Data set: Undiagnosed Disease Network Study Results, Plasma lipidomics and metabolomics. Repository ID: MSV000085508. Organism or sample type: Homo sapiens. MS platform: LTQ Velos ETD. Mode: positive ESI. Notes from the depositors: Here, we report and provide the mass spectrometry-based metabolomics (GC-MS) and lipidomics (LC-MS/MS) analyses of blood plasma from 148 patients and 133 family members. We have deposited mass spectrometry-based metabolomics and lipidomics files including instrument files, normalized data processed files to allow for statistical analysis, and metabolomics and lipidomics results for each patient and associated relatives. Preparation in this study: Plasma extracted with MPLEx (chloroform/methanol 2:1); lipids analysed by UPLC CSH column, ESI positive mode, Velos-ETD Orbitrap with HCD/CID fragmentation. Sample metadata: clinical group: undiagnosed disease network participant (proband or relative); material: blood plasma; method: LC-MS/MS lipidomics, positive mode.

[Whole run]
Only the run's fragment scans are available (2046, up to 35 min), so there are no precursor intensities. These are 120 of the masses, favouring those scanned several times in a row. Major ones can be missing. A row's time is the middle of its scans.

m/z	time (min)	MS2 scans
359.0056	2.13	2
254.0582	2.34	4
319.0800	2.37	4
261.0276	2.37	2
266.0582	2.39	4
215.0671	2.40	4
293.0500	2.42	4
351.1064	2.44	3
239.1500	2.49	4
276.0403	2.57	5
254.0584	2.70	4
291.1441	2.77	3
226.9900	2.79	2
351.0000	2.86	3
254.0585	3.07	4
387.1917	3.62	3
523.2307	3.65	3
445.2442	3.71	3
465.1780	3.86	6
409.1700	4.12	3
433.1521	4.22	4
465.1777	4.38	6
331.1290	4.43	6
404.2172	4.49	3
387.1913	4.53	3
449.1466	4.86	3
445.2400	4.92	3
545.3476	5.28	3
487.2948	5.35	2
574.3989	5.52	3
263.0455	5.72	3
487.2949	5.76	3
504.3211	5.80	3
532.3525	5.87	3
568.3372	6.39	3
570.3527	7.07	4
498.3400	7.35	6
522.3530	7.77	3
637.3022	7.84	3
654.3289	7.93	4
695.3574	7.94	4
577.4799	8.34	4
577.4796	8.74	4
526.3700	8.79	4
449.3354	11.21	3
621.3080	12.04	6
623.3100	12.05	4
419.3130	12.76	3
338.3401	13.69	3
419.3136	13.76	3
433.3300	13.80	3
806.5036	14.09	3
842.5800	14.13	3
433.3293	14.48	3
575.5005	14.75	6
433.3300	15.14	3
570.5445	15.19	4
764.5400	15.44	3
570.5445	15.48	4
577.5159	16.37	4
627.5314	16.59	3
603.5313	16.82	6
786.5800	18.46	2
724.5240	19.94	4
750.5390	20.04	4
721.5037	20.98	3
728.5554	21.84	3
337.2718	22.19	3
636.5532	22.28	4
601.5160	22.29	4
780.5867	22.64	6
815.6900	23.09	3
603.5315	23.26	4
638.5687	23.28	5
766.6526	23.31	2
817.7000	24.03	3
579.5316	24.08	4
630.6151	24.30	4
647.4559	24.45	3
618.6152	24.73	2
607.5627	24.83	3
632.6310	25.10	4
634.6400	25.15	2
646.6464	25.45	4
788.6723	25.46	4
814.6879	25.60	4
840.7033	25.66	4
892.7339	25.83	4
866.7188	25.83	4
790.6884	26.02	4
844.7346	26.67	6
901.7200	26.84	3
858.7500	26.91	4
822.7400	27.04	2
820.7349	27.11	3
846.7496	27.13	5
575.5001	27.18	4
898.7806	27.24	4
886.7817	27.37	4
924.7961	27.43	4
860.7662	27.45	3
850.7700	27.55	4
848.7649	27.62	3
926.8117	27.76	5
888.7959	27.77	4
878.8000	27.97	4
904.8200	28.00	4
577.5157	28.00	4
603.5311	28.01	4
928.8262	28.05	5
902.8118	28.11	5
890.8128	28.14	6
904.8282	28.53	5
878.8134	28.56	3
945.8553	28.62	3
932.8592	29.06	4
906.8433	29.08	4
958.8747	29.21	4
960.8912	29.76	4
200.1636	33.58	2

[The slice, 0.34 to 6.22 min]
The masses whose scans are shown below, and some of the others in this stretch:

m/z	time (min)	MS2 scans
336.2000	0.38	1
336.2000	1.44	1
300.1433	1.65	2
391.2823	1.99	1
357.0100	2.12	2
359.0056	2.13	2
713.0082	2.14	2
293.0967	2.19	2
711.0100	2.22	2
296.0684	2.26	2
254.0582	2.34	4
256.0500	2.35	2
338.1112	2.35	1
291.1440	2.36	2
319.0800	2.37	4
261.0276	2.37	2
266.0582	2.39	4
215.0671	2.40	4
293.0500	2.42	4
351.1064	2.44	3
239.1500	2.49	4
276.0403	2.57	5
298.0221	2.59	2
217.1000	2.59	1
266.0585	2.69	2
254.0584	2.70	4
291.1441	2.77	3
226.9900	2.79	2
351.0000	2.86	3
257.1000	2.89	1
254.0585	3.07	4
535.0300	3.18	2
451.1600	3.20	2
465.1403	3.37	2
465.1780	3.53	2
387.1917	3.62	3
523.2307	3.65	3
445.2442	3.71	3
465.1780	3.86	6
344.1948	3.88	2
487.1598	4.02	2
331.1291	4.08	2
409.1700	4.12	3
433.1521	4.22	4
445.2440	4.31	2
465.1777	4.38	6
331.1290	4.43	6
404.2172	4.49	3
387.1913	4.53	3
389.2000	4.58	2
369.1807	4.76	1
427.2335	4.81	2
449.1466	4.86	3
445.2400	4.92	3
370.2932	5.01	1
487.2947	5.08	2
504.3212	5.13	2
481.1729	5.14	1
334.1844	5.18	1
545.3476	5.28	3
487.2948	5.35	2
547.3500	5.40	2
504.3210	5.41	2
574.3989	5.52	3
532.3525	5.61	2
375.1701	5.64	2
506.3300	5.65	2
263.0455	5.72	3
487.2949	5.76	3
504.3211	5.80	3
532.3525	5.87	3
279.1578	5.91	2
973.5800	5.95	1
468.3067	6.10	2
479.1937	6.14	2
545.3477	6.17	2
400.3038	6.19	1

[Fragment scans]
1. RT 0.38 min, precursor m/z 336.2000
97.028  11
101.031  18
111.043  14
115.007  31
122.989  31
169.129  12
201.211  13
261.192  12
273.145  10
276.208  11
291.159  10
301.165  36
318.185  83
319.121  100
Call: Ion formula probably C15H30NO7+. This ion alone may not settle the call. Much of the strong signal is not assigned to this ion.

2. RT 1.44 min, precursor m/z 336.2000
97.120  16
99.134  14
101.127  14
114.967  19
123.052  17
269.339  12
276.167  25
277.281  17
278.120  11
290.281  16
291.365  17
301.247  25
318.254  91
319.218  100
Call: Ion formula probably C15H30NO7+. This ion alone may not settle the call. Much of the strong signal is not assigned to this ion.

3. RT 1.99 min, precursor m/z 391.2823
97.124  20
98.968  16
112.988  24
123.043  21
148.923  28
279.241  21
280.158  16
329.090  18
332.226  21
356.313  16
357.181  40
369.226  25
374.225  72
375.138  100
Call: No confident match or formula.

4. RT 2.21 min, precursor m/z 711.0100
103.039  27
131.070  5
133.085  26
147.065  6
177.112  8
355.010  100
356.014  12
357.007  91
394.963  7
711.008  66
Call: Low-mass fragments fit 147.065 C6H11O4+, 133.085 C6H13O3+, 103.039 C4H7O3+. Commonly read as 133.085 (polyethylene glycol unit), though other structures fit.

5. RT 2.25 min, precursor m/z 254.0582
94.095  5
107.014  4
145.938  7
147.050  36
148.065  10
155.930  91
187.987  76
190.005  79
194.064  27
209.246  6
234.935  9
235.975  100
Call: Ion formula C10H12N3O3S+; adduct and structure open. A better scan would help confirm this. Much of the strong signal is not assigned to this ion.

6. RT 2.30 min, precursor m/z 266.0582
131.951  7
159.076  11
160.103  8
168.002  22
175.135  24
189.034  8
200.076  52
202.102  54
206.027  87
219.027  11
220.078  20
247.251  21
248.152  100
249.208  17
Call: Ion formula C11H12N3O3S+; adduct and structure open. A better scan would help confirm this. Much of the strong signal is not assigned to this ion.

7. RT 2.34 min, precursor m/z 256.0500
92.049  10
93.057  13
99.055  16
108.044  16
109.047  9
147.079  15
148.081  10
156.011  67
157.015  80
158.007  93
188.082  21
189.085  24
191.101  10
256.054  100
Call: Low-mass fragments fit 99.055 C4H7N2O+, 92.049 C6H6N+.

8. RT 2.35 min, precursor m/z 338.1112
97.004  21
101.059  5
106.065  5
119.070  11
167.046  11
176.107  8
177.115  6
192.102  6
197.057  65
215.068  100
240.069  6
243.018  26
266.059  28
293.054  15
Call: Tentative formulas, best first: C14H22NNaO5P+ 0.16. Precursor loses C2H7N to 293.054. Low-mass fragments fit 119.070 C5H11O3+, 101.059 C5H9O2+.

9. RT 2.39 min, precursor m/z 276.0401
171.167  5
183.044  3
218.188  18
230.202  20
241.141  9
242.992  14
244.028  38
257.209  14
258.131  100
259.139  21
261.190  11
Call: Ion formula C10H11N3NaO3S+; adduct and structure open. This ion alone may not settle the call. Much of the strong signal is not assigned to this ion.

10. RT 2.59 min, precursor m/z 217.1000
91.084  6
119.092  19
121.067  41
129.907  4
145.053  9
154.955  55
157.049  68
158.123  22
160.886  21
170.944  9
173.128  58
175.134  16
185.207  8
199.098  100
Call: No confident match or formula.

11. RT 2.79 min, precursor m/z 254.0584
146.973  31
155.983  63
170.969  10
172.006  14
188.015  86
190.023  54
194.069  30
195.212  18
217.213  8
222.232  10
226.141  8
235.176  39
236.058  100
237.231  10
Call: Ion formula C10H12N3O3S+; adduct and structure open. A better scan would help confirm this.

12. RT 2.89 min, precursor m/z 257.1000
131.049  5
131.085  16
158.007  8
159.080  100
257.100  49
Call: Ion formula probably C16H17OS+. Confidence 0.65.
Peaks:
  257.100 = C16H17OS+ (precursor)
  159.080 = C11H11O+ (C5H6S lost)
  131.085 = C10H11+
  131.049 = C9H7O+

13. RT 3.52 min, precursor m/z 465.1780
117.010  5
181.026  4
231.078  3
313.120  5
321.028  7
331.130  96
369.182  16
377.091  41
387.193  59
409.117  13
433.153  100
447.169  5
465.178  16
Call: Tentative formulas, best first: C20H35O8P2+ 0.76. If right, neutral C20H34O8P2, [M+H]+. If C20H35O8P2+: fragment formulas: 447.169 C20H33O7P2+, 433.153 C19H31O7P2+, 409.117 C16H27O8P2+, 377.091 C15H23O7P2+, 369.182 C19H30O5P+, 321.028 C11H15O7P2+, 313.120 C15H22O5P+, 181.026 C5H10O5P+. Precursor loses CH4O to 433.153, C4H8 to 409.117.

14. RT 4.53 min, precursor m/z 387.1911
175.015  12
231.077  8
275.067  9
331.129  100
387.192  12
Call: Tentative formulas, best first: C19H32O6P+ 0.61; C24H28NaO3+ 0.10. If C19H32O6P+: fragments: 331.129 C15H24O6P+, 275.067 C11H16O6P+, 231.077 C10H16O4P+, 175.015 C6H8O4P+. Precursor loses C4H8 to 331.129.

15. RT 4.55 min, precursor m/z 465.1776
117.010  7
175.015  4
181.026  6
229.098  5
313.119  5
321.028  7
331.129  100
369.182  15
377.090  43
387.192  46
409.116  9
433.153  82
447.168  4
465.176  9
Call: Tentative formulas, best first: C20H35O8P2+ 0.80. If right, neutral C20H34O8P2, [M+H]+. If C20H35O8P2+: assigned ions: 447.168 C20H33O7P2+, 433.153 C19H31O7P2+, 409.116 C16H27O8P2+, 377.090 C15H23O7P2+, 369.182 C19H30O5P+, 321.028 C11H15O7P2+, 313.119 C15H22O5P+, 229.098 C11H18O3P+, 181.026 C5H10O5P+, 175.015 C6H8O4P+. Precursor loses CH4O to 433.153.

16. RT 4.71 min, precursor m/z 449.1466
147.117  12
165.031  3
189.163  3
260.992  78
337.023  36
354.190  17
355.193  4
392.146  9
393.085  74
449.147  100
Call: Precursor loses C4H8 to 393.085. Low-mass fragments fit 147.117 C11H15+.

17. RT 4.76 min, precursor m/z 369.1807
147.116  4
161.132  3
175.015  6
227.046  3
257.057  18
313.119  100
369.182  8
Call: Tentative formulas, best first: C19H30O5P+ 0.44. Precursor loses C4H8 to 313.119.

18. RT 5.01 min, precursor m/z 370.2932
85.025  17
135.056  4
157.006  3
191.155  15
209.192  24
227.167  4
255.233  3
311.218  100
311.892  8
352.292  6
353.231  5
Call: Ion formula probably C21H40NO4+. Much of the strong signal is not assigned to this ion.

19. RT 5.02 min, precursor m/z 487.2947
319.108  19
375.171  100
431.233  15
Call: Tentatively CC(C)(C)c1cc2c(c(C(C)(C)C)c1)OP(=O)(O)Oc1c(cc(C(C)(C)C)cc1C(C)(C)C)C2 (C29H43O4P, [M+H]+). Confidence 0.54.
Peaks:
  431.233 = C25H36O4P+ (C4H8 lost)
  375.171 = C21H28O4P+
  319.108 = C17H20O4P+
Candidates for C29H43O4P [M+H]+, with the chance of each:
  54% CC(C)(C)c1cc2c(c(C(C)(C)C)c1)OP(=O)(O)Oc1c(cc(C(C)(C)C)cc1C(C)(C)C)C2
  4% CC(C)(C)c1ccc2c(C(C)(C)C)c1Cc1c(C(C)(C)C)ccc(c1C(C)(C)C)OP(=O)(O)O2
  4% COP1(=O)Oc2c(cc(C(C)(C)C)cc2C(C)(C)C)-c2cc(C(C)(C)C)cc(C(C)(C)C)c2O1
  4% CC(C)(C)c1cc2c(c(C(C)(C)C)c1)Cc1c(cc(C(C)(C)C)cc1C(C)(C)C)OP(=O)(O)O2
  34% not listed

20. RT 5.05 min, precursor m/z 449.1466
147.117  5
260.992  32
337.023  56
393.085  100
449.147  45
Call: Tentative formulas, best first: C20H25N4O6S+ 0.51; C19H31O8P2+ 0.36. If right, neutral C20H24N4O6S, [M+H]+. If C20H25N4O6S+: peaks explained: 393.085 C16H17N4O6S+, 337.023 C12H9N4O6S+, 260.992 C6H5N4O6S+, 147.117 C11H15+. Precursor loses C4H8 to 393.085.

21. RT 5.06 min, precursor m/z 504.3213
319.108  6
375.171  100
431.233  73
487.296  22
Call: Elutes with scan 19, and together they fit one molecule, C29H43O4P, as [M+H]+ there and [M+NH4]+ here. The ion is then C29H47NO4P+.
Peaks:
  487.296 = C29H44O4P+ (NH3 lost)
  431.233 = C25H36O4P+ (C4H11N lost)
  375.171 = C21H28O4P+
  319.108 = C17H20O4P+
Candidates for C29H43O4P [M+NH4]+, with the chance of each:
  47% CC(C)(C)c1cc2c(c(C(C)(C)C)c1)OP(=O)(O)Oc1c(cc(C(C)(C)C)cc1C(C)(C)C)C2
  53% not listed

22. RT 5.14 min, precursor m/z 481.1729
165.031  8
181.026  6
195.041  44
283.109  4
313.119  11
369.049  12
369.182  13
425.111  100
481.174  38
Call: Tentative formulas, best first: C20H35O9P2+ 0.42; C25H31NaO6P+ 0.15. Precursor loses C4H8 to 425.111.

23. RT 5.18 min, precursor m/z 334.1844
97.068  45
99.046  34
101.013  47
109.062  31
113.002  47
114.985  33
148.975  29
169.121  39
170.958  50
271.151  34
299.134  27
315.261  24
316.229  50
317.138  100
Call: Ion formula C15H28NO7+; adduct and structure open. A better scan would help confirm this. Much of the strong signal is not assigned to this ion.

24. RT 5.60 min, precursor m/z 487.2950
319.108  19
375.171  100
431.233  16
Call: Tentatively CC(C)(C)c1cc2c(c(C(C)(C)C)c1)OP(=O)(O)Oc1c(cc(C(C)(C)C)cc1C(C)(C)C)C2 (C29H43O4P, [M+H]+). Confidence 0.54. Class: Organic phosphoric acids and derivatives.
Peaks:
  431.233 = C25H36O4P+ (C4H8 lost)
  375.171 = C21H28O4P+
  319.108 = C17H20O4P+
Candidates for C29H43O4P [M+H]+, with the chance of each:
  54% CC(C)(C)c1cc2c(c(C(C)(C)C)c1)OP(=O)(O)Oc1c(cc(C(C)(C)C)cc1C(C)(C)C)C2
  4% CC(C)(C)c1ccc2c(C(C)(C)C)c1Cc1c(C(C)(C)C)ccc(c1C(C)(C)C)OP(=O)(O)O2
  4% COP1(=O)Oc2c(cc(C(C)(C)C)cc2C(C)(C)C)-c2cc(C(C)(C)C)cc(C(C)(C)C)c2O1
  4% CC(C)(C)c1cc2c(c(C(C)(C)C)c1)Cc1c(cc(C(C)(C)C)cc1C(C)(C)C)OP(=O)(O)O2
  34% not listed

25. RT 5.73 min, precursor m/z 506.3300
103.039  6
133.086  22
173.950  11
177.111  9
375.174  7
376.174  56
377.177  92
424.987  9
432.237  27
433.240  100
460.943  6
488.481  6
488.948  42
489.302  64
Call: Low-mass fragments fit 133.086 C6H13O3+, 103.039 C4H7O3+. Commonly read as 133.086 (polyethylene glycol unit), though other structures fit.

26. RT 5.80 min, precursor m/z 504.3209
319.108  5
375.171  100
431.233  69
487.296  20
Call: Appears at about the same time as scan 24, and together they fit one molecule, C29H43O4P, as [M+H]+ there and [M+NH4]+ here. The ion is then C29H47NO4P+.
Peaks:
  487.296 = C29H44O4P+ (NH3 lost)
  431.233 = C25H36O4P+ (C4H11N lost)
  375.171 = C21H28O4P+
  319.108 = C17H20O4P+
Candidates for C29H43O4P [M+NH4]+, with the chance of each:
  47% CC(C)(C)c1cc2c(c(C(C)(C)C)c1)OP(=O)(O)Oc1c(cc(C(C)(C)C)cc1C(C)(C)C)C2
  53% not listed

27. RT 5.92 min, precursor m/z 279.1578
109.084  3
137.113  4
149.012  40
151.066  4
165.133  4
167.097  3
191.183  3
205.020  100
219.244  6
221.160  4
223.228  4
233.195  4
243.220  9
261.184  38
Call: Ion formula C16H23O4+; adduct and structure open. A better scan would help confirm this. Much of the strong signal is not assigned to this ion.

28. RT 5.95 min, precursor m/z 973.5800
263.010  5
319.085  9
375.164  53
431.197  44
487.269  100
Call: Ion formula probably C58H87O8P2+. A better scan would help confirm this.

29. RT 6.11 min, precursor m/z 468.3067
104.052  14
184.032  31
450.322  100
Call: Ion formula probably C22H47NO7P+. Much of the strong signal is not assigned to this ion.

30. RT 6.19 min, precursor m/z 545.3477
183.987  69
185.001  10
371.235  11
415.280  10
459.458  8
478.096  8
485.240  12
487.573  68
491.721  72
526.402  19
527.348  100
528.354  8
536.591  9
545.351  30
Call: Ion formula probably C31H50N2O4P+. This ion alone may not settle the call. Much of the strong signal is not assigned to this ion.

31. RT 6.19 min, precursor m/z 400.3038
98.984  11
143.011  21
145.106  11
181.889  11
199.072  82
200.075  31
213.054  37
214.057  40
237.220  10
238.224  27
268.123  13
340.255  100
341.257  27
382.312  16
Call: Ion formula C22H42NO5+; adduct and structure open. A better scan would help confirm this.

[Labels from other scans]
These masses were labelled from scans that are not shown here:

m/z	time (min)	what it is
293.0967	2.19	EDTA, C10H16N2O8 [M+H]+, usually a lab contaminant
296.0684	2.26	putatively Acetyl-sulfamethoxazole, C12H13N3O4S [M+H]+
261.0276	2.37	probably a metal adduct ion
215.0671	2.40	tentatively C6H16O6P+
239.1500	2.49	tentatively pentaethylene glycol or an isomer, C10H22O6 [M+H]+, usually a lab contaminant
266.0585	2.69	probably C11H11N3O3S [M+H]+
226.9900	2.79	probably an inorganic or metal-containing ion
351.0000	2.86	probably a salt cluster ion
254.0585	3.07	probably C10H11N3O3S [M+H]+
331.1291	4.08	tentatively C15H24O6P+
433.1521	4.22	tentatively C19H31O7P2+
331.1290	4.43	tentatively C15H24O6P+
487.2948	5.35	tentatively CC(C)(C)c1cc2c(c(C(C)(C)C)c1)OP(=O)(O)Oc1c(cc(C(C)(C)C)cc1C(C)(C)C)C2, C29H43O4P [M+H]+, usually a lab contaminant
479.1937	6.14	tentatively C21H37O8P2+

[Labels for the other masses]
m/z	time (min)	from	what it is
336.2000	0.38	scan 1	tentatively C15H30NO7+ (the spectrum may be mixed)
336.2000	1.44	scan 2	tentatively C15H30NO7+ (the spectrum may be mixed)
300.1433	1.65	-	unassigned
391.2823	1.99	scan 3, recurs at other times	unassigned (perhaps background, or a peak's tail)
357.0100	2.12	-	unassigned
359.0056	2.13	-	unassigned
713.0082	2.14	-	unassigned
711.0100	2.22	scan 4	unassigned
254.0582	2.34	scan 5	probably C10H12N3O3S+ (the spectrum may be mixed)
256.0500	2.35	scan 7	unassigned
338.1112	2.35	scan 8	unassigned
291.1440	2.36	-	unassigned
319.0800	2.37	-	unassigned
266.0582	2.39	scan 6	probably C11H12N3O3S+ (the spectrum may be mixed)
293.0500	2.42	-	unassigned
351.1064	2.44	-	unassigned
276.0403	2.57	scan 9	probably C10H11N3NaO3S+ (the spectrum may be mixed)
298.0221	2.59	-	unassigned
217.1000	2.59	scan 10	unassigned
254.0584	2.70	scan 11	probably C10H12N3O3S+
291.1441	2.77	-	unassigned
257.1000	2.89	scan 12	tentatively C16H17OS+
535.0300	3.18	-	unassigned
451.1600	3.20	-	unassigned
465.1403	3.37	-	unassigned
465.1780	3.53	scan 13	unassigned
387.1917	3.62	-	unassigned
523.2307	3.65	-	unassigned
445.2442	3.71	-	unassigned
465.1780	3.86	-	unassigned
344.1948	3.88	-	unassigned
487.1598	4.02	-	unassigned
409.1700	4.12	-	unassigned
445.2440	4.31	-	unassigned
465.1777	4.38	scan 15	unassigned
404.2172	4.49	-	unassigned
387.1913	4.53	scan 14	unassigned
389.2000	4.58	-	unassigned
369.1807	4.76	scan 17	unassigned
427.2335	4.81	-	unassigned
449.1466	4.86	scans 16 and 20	unassigned
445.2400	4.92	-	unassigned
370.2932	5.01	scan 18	tentatively C21H40NO4+ (the spectrum may be mixed)
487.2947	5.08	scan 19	tentatively CC(C)(C)c1cc2c(c(C(C)(C)C)c1)OP(=O)(O)Oc1c(cc(C(C)(C)C)cc1C(C)(C)C)C2, C29H43O4P [M+H]+, usually a lab contaminant
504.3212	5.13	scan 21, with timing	probably [M+NH4]+ of the molecule that gives 487.2947 (C29H43O4P), usually a lab contaminant
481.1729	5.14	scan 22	unassigned
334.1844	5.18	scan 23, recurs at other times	probably C15H28NO7+ (the spectrum may be mixed) (perhaps background, or a peak's tail)
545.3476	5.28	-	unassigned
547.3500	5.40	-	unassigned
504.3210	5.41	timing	probably [M+NH4]+ of the molecule that gives 487.2948 (C29H43O4P), usually a lab contaminant
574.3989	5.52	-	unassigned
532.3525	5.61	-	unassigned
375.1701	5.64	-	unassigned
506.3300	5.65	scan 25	unassigned
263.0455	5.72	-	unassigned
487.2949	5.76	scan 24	tentatively CC(C)(C)c1cc2c(c(C(C)(C)C)c1)OP(=O)(O)Oc1c(cc(C(C)(C)C)cc1C(C)(C)C)C2, C29H43O4P [M+H]+, usually a lab contaminant
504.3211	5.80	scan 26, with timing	probably [M+NH4]+ of the molecule that gives 487.2949 (C29H43O4P), usually a lab contaminant
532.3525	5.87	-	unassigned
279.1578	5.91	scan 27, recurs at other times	probably C16H23O4+ (the spectrum may be mixed) (perhaps background, or a peak's tail)
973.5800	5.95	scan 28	tentatively C58H87O8P2+
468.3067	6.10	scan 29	tentatively C22H47NO7P+ (the spectrum may be mixed)
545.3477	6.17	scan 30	tentatively C31H50N2O4P+ (the spectrum may be mixed)
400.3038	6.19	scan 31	probably C22H42NO5+

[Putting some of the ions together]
- At 5.08 min, 2 masses probably come from one molecule, tentatively CC(C)(C)c1cc2c(c(C(C)(C)C)c1)OP(=O)(O)Oc1c(cc(C(C)(C)C)cc1C(C)(C)C)C2 (C29H43O4P), usually a lab contaminant: 487.2947 [M+H]+ and 504.3212 [M+NH4]+.
- At 5.35 min, 2 masses probably come from one molecule, tentatively CC(C)(C)c1cc2c(c(C(C)(C)C)c1)OP(=O)(O)Oc1c(cc(C(C)(C)C)cc1C(C)(C)C)C2 (C29H43O4P), usually a lab contaminant: 487.2948 [M+H]+ and 504.3210 [M+NH4]+.
- At 5.76 min, 2 masses probably come from one molecule, tentatively CC(C)(C)c1cc2c(c(C(C)(C)C)c1)OP(=O)(O)Oc1c(cc(C(C)(C)C)cc1C(C)(C)C)C2 (C29H43O4P), usually a lab contaminant: 487.2949 [M+H]+ and 504.3211 [M+NH4]+.